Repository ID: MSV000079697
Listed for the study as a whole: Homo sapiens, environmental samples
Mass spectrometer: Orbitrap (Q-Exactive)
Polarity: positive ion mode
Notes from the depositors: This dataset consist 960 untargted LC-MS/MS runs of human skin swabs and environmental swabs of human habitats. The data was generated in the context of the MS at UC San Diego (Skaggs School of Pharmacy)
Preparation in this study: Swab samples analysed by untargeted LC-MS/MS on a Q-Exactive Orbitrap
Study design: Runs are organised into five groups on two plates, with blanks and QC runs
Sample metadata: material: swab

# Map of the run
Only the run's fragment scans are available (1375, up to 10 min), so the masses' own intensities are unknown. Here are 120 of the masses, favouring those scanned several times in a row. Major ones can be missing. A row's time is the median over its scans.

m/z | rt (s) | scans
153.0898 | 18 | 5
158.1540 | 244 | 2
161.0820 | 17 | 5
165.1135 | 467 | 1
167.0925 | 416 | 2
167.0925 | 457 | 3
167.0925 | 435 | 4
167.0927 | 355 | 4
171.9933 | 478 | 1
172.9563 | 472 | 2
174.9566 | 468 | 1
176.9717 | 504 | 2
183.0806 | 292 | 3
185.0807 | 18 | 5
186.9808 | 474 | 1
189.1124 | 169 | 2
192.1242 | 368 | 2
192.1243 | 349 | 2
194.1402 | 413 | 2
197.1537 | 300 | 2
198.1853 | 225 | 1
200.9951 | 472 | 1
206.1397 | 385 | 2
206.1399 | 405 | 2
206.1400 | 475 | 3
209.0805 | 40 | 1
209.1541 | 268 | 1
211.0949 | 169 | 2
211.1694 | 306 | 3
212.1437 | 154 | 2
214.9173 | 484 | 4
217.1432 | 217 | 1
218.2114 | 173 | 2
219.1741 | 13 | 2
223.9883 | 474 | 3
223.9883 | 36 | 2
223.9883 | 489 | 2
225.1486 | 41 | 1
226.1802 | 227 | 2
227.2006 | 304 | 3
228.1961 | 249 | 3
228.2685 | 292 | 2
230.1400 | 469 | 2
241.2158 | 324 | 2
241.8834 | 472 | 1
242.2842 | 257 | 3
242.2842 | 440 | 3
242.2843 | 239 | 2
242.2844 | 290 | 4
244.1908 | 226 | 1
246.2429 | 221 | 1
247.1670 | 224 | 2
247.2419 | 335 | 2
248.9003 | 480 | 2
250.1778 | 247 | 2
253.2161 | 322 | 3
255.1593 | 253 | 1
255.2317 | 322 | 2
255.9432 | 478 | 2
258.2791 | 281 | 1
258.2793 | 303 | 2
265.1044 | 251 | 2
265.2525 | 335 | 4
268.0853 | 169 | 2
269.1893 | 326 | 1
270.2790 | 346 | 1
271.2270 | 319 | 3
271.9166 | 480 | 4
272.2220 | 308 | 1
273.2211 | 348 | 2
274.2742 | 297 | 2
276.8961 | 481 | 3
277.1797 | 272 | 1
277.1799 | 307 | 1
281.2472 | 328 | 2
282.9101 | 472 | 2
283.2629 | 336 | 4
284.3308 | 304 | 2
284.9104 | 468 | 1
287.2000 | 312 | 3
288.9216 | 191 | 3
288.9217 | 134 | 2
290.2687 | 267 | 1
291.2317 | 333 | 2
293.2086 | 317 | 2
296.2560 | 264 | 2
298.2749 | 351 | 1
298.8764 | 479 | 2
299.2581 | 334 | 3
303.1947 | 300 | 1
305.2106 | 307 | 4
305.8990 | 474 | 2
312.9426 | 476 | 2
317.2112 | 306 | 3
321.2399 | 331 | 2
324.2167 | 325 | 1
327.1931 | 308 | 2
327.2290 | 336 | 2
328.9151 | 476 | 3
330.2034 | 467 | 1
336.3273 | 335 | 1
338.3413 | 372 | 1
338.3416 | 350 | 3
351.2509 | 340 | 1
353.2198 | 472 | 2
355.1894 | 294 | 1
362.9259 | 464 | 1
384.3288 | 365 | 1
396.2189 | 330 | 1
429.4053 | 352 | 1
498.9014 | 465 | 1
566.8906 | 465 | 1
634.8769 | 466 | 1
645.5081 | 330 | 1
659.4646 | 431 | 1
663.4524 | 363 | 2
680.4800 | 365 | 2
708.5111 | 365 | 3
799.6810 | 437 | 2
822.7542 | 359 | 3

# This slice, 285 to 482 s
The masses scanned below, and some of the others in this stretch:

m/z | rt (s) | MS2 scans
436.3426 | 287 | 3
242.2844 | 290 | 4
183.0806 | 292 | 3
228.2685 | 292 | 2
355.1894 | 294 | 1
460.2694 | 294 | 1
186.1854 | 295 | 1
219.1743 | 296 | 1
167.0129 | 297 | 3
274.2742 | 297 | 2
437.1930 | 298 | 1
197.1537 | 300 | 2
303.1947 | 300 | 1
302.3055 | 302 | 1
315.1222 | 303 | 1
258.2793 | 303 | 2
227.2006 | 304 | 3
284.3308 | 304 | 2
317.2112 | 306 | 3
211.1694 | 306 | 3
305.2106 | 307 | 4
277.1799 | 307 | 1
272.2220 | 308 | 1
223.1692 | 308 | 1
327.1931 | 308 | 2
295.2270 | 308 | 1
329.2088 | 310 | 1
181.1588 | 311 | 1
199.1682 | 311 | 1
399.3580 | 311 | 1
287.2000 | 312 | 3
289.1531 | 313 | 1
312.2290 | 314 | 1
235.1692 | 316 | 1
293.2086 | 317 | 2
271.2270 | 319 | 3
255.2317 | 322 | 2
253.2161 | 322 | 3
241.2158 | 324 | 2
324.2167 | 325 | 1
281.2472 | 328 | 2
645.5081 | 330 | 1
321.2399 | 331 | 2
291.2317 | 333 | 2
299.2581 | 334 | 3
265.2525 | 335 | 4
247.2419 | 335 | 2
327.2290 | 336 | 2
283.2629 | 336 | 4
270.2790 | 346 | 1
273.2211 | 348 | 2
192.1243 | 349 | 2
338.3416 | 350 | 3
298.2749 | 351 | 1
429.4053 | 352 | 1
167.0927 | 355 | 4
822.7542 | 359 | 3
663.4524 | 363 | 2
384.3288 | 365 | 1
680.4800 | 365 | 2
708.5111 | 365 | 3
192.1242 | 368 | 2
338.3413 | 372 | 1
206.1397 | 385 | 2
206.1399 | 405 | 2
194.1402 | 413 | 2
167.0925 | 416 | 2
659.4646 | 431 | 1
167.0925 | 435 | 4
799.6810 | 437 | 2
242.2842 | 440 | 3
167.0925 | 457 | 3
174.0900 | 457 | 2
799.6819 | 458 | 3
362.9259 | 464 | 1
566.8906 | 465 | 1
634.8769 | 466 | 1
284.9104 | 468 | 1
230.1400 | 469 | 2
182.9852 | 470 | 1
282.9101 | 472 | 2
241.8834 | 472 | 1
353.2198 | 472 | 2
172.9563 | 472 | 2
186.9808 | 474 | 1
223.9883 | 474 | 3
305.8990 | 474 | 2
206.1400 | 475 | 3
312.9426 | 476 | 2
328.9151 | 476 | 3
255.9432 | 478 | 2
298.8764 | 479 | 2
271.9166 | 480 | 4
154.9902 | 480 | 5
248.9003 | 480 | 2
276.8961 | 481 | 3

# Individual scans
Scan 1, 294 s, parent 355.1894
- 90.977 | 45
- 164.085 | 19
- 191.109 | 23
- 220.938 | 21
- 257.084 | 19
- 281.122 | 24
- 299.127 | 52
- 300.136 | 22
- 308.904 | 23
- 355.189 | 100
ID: Tentative composition C22H27O4+. This scan alone may not settle the call. Some main peaks are unassigned, so the spectrum may be mixed.

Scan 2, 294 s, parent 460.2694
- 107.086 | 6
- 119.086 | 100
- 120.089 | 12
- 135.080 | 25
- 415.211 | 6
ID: Tentative composition C26H38NO6+. This scan alone may not settle the call.
Annotated peaks: 107.086 = C8H11+; 119.086 = C9H11+; 135.080 = C9H11O+; 415.211 = C24H31O6+ (loss of C2H7N)

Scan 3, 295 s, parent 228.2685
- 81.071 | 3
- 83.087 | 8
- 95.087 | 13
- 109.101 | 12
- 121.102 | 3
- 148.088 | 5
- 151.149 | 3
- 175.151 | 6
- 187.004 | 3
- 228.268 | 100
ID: Tentative composition C15H34N+.

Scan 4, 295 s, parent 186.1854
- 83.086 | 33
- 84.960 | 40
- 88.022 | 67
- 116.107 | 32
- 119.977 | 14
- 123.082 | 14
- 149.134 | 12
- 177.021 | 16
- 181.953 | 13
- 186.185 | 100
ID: Tentative composition C11H24NO+. Some main peaks are unassigned, so the spectrum may be mixed.

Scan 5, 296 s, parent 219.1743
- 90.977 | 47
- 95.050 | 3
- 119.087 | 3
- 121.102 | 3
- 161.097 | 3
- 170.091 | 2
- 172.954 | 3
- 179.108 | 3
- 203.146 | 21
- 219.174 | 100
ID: Tentative composition C15H23O+.

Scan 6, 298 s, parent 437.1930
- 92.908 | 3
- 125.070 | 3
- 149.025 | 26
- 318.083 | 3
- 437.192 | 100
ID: Tentative composition C21H34KO7+. This scan alone may not settle the call.

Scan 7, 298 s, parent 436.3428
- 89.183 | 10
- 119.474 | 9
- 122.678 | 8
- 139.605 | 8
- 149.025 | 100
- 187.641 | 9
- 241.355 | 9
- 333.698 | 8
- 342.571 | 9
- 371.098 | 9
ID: Tentative composition C26H46NO4+.

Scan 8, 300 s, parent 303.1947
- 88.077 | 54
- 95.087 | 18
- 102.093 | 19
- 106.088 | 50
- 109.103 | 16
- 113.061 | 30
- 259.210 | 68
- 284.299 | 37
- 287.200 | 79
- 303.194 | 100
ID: Tentative composition C19H27O3+. This scan alone may not settle the call.

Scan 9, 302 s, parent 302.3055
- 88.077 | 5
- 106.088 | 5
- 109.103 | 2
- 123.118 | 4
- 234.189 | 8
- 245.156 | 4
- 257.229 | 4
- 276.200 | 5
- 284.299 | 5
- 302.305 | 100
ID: Tentative composition C18H40NO2+.

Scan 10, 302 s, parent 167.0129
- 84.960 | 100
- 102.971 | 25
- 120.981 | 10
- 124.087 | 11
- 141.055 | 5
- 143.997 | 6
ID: Reads as inorganic or metal-containing ion.

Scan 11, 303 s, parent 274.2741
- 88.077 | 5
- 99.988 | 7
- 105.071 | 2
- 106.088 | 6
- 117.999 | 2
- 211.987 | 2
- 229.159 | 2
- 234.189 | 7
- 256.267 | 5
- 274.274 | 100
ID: Composition C16H36NO2+; not identified further.

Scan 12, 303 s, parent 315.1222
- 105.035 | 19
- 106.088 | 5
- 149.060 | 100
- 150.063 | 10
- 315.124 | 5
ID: [M+H]+ of C18H18O5, probably Diethylene glycol dibenzoate, O=C(OCCOCCOC(=O)c1ccccc1)c1ccccc1. This scan alone may not settle the call.
Structure candidates for C18H18O5 [M+H]+, most likely first: Diethylene glycol dibenzoate, O=C(OCCOCCOC(=O)c1ccccc1)c1ccccc1, p=0.78; none of these, p=0.22
Annotated peaks: 149.060 = C9H9O2+; 315.124 = precursor

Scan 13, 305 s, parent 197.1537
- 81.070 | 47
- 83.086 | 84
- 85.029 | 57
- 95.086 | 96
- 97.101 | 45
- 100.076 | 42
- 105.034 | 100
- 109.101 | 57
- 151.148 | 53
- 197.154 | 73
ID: Composition C12H21O2+; not identified further.
Annotated peaks: 81.070 = C6H9+; 83.086 = C6H11+; 85.029 = C4H5O2+; 95.086 = C7H11+; 97.101 = C7H13+; 109.101 = C8H13+ (loss of C4H8O2); 151.148 = C11H19+ (loss of CH2O2); 197.154 = precursor

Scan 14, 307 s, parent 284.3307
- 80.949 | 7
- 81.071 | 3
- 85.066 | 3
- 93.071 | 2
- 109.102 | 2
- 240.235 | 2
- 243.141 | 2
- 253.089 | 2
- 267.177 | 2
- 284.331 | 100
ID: Tentative composition C19H42N+. This scan alone may not settle the call.

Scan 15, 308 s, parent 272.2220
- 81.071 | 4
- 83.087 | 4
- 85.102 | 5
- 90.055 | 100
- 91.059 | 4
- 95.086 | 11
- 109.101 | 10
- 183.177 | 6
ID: Tentatively N-Dodecanoyl-N-methylglycine, CCCCCCCCCCCC(=O)N(C)CC(=O)O or a related isomer (C15H29NO3, [M+H]+). Class: Carboxylic acids and derivatives. This scan alone may not settle the call.
Annotated peaks: 81.071 = C6H9+; 83.087 = C6H11+; 85.102 = C6H13+; 90.055 = C3H8NO2+; 95.086 = C7H11+; 109.101 = C8H13+

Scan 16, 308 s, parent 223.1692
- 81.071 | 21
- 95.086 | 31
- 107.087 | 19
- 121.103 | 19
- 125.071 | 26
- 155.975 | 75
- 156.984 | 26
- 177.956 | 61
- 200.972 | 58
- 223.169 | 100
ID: Tentative composition C14H23O2+. Possibly formed in the source.

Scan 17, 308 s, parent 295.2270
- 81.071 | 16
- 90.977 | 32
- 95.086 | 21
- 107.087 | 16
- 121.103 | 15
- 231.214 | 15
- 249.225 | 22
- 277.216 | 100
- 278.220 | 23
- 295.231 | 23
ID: Composition C18H31O3+; not identified further.

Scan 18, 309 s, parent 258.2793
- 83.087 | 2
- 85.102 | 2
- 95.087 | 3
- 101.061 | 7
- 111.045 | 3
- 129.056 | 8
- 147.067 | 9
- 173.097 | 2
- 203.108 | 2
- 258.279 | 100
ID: Composition C16H36NO+; not identified further. This scan alone may not settle the call.

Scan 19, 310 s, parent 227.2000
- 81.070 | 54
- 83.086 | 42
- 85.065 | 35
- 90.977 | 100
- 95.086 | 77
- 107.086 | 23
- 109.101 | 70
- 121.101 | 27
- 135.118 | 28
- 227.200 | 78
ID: Likely formula C14H26O2 ([M+H]+, ion C14H27O2+).
Annotated peaks: 81.070 = C6H9+; 83.086 = C6H11+; 85.065 = C5H9O+; 95.086 = C7H11+; 107.086 = C8H11+; 109.101 = C8H13+; 121.101 = C9H13+; 227.200 = precursor

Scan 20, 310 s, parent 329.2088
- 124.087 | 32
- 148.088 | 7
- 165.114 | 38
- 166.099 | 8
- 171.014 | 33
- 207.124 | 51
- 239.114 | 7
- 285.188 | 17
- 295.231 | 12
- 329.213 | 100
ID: Low-mass fragments fit 124.087 C6H10N3+.

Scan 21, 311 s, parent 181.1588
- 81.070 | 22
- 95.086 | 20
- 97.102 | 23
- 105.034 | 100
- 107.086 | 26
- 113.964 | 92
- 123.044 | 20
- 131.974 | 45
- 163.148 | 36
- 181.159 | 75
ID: Composition C12H21O+; not identified further.

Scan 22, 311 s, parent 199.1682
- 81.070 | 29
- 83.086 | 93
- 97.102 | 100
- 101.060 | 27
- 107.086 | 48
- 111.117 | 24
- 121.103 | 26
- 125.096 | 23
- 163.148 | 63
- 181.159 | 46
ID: Likely formula C12H22O2 ([M+H]+, ion C12H23O2+).
Annotated peaks: 81.070 = C6H9+; 83.086 = C6H11+; 97.102 = C7H13+; 101.060 = C5H9O2+ (loss of C7H14); 107.086 = C8H11+; 111.117 = C8H15+ (loss of C4H8O2); 125.096 = C8H13O+ (loss of C4H10O); 163.148 = C12H19+ (loss of 2 H2O); 181.159 = C12H21O+ (loss of H2O)

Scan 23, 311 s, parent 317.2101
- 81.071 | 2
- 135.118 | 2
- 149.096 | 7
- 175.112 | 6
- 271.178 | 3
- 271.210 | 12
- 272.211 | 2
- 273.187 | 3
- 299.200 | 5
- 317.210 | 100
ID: Composition C20H29O3+; not identified further. This scan alone may not settle the call.
Annotated peaks: 81.071 = C6H9+; 135.118 = C10H15+; 149.096 = C10H13O+; 175.112 = C12H15O+; 299.200 = C20H27O2+ (loss of H2O); 317.210 = precursor

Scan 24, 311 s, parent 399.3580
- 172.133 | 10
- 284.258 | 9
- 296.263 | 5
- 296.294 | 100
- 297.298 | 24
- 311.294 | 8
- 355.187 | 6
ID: [M+H]+ of C23H46N2O3; probably pendecamaine, CCCCCCCCCCCCCCCC(=O)NCCC[N+](C)(C)CC(=O)[O-] or a near isomer. Class: Carboxylic acids and derivatives.
Annotated peaks: 172.133 = C9H18NO2+; 296.294 = C19H38NO+; 311.294 = C20H39O2+ (loss of C3H8N2O)

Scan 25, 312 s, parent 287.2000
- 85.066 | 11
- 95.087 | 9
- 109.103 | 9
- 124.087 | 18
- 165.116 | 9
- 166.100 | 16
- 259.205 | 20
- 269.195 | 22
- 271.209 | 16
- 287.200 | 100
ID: Losses from the precursor: CO to 259.205. Low-mass fragments fit 124.087 C6H10N3+.

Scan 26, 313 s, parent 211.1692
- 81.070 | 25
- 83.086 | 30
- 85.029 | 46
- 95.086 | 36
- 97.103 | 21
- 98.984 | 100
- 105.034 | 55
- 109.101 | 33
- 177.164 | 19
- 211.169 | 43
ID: Composition C13H23O2+; not identified further. This scan alone may not settle the call.

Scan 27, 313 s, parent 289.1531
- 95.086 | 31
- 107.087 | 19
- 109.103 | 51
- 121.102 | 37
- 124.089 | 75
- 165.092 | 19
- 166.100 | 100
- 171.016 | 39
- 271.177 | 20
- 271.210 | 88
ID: Low-mass fragments fit 107.087 C8H11+, 95.086 C7H11+.

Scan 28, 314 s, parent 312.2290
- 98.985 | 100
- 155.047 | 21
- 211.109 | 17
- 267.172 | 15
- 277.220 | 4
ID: Likely formula C14H31O4P ([M+NH4]+, ion C14H35NO4P+). Class: Organic phosphoric acids and derivatives.
Structure candidates for C14H31O4P [M+NH4]+, most likely first: dibutyl hexyl phosphate, CCCCCCOP(=O)(OCCCC)OCCCC, p=0.11; butyl ethyl octyl phosphate, CCCCCCCCOP(=O)(OCC)OCCCC, p=0.04; none of these, p=0.85
Annotated peaks: 98.985 = H4O4P+; 155.047 = C4H12O4P+; 211.109 = C8H20O4P+; 267.172 = C12H28O4P+ (loss of C2H7N)

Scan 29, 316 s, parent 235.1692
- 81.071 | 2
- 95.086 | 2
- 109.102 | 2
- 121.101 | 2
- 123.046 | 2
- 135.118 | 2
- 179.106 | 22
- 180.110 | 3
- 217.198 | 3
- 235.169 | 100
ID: Composition C15H23O2+; not identified further. This scan alone may not settle the call.
Annotated peaks: 95.086 = C7H11+; 109.102 = C8H13+; 121.101 = C9H13+; 179.106 = C11H15O2+ (loss of C4H8); 235.169 = precursor

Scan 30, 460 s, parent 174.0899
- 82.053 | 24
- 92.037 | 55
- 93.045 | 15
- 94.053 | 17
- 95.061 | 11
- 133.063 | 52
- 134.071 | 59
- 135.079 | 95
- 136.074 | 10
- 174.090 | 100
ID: Low-mass fragments fit 134.071 C7H8N3+, 95.061 C5H7N2+.

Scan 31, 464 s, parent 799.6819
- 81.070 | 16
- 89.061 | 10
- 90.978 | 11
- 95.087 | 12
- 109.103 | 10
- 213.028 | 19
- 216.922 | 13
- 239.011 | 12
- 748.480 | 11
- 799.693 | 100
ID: Tentative composition C49H92NaO6+. This scan alone may not settle the call.

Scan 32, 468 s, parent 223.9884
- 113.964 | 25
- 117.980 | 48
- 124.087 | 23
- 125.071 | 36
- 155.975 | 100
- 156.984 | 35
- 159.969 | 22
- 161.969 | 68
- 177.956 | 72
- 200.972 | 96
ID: Reads as inorganic or metal-containing ion.

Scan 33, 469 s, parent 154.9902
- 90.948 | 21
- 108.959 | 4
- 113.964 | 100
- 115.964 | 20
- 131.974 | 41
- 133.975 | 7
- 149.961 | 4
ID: Reads as inorganic or metal-containing ion.

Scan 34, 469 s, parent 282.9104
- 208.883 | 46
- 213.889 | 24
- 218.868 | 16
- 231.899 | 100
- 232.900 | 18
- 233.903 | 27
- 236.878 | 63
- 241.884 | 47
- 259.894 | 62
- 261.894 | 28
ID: Reads as inorganic or metal-containing ion.

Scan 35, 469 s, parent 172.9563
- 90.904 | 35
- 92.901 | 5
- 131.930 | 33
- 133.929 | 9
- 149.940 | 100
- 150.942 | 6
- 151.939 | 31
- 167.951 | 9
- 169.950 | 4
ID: Reads as inorganic or metal-containing ion.

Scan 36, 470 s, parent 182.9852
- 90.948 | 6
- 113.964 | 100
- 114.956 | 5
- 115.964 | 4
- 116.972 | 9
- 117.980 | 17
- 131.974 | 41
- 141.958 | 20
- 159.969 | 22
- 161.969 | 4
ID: Reads as inorganic or metal-containing ion.

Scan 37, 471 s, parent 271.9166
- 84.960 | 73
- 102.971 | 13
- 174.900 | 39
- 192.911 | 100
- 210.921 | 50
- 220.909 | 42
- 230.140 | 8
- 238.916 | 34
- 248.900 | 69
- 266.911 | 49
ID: Reads as inorganic or metal-containing ion.

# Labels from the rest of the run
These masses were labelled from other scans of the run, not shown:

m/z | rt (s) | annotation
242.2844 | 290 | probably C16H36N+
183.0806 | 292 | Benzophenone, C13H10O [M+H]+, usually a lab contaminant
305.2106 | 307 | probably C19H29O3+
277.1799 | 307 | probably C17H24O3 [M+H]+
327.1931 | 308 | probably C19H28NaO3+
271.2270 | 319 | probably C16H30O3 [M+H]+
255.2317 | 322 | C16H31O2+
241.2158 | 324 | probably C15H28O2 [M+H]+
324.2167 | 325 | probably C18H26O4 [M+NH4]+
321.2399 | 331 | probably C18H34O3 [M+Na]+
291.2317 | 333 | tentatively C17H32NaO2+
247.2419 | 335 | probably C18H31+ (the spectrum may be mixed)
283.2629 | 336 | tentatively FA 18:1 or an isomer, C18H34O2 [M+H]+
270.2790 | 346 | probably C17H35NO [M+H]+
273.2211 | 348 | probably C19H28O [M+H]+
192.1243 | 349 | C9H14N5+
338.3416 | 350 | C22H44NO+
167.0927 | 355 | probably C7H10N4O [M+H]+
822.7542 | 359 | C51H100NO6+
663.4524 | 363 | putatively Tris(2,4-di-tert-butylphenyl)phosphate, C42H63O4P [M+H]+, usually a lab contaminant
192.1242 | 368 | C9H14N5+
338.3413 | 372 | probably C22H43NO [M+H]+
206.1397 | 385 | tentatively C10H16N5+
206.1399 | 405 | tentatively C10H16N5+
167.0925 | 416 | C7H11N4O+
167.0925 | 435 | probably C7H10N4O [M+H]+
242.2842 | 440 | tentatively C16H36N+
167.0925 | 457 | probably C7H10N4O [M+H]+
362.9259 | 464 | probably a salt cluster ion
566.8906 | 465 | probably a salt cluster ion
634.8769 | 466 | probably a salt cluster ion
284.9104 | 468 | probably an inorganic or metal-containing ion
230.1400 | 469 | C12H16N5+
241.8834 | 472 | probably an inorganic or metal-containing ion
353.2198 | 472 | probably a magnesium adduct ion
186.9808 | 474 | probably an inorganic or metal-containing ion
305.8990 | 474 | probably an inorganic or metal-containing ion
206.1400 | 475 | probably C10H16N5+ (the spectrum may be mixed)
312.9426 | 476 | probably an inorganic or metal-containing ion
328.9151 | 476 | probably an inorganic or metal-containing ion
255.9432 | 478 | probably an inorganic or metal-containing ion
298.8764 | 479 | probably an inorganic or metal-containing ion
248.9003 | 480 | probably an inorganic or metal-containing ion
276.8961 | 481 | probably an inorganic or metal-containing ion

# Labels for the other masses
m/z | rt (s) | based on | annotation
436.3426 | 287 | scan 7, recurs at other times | tentatively C26H46NO4+ (perhaps background, or a peak's tail)
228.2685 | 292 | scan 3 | tentatively C15H34N+
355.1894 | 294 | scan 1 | tentatively C22H27O4+ (the spectrum may be mixed)
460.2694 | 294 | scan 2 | tentatively C26H38NO6+
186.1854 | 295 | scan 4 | tentatively C11H24NO+ (the spectrum may be mixed)
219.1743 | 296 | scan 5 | tentatively C15H23O+
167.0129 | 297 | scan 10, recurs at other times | probably an inorganic or metal-containing ion (perhaps background, or a peak's tail)
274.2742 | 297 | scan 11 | probably C16H36NO2+
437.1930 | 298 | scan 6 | tentatively C21H34KO7+
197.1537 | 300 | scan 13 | C12H21O2+
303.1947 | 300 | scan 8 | tentatively C19H27O3+
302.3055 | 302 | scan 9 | tentatively C18H40NO2+
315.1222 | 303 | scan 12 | likely Diethylene glycol dibenzoate, C18H18O5 [M+H]+, usually a lab contaminant
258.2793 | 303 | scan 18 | probably C16H36NO+
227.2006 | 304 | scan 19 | probably C14H26O2 [M+H]+
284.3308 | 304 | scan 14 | tentatively C19H42N+
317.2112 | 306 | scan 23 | probably C20H29O3+
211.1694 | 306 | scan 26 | probably C13H23O2+
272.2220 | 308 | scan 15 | tentatively N-Dodecanoyl-N-methylglycine or an isomer, C15H29NO3 [M+H]+, usually a lab contaminant
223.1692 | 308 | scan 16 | tentatively C14H23O2+
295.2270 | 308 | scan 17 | probably C18H31O3+
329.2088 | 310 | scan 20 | no label
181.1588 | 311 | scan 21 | probably C12H21O+
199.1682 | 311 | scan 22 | probably C12H22O2 [M+H]+
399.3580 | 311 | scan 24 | likely pendecamaine or an isomer, C23H46N2O3 [M+H]+, usually a lab contaminant
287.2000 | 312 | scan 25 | no label
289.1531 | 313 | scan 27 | no label
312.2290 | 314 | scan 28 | probably C14H31O4P [M+NH4]+
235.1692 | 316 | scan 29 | probably C15H23O2+
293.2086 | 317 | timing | probably [M+Na]+ of the molecule that gives 271.2270 (C16H30O3)
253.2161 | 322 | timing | probably [M+H-H2O]+ of the molecule that gives 271.2270 (C16H30O3)
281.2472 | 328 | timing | probably [M+H-H2O]+ of the molecule that gives 321.2399 (C18H34O3)
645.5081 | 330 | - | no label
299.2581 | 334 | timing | probably [M+H]+ of the molecule that gives 321.2399 (C18H34O3)
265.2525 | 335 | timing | probably [M+H-H2O]+ of the molecule that gives 283.2629 (tentatively FA 18:1 or an isomer)
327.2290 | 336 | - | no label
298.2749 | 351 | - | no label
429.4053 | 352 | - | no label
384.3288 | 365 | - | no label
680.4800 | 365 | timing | probably [M+NH4]+ of the molecule that gives 663.4524 (putatively Tris(2,4-di-tert-butylphenyl)phosphate), usually a lab contaminant
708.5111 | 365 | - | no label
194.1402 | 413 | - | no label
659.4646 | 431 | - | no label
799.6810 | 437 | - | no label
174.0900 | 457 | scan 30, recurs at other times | no label (perhaps background, or a peak's tail)
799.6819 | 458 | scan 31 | tentatively C49H92NaO6+
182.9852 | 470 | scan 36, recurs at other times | probably an inorganic or metal-containing ion (perhaps background, or a peak's tail)
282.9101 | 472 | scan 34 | probably an inorganic or metal-containing ion
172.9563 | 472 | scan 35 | probably an inorganic or metal-containing ion
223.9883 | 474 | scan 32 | probably an inorganic or metal-containing ion
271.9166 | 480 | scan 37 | probably an inorganic or metal-containing ion
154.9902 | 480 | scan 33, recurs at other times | probably an inorganic or metal-containing ion (perhaps background, or a peak's tail)

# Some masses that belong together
- At 319 s, 3 masses probably come from one molecule, C16H30O3: 271.2270 [M+H]+, 293.2086 [M+Na]+ and 253.2161 [M+H-H2O]+.
- At 331 s, 3 masses probably come from one molecule, C18H34O3: 321.2399 [M+Na]+, 299.2581 [M+H]+ and 281.2472 [M+H-H2O]+.
- At 336 s, 2 masses probably come from one molecule, tentatively FA 18:1 or an isomer (C18H34O2): 283.2629 [M+H]+ and 265.2525 [M+H-H2O]+.
- At 363 s, 2 masses probably come from one molecule, putatively Tris(2,4-di-tert-butylphenyl)phosphate (C42H63O4P), usually a lab contaminant: 663.4524 [M+H]+ and 680.4800 [M+NH4]+.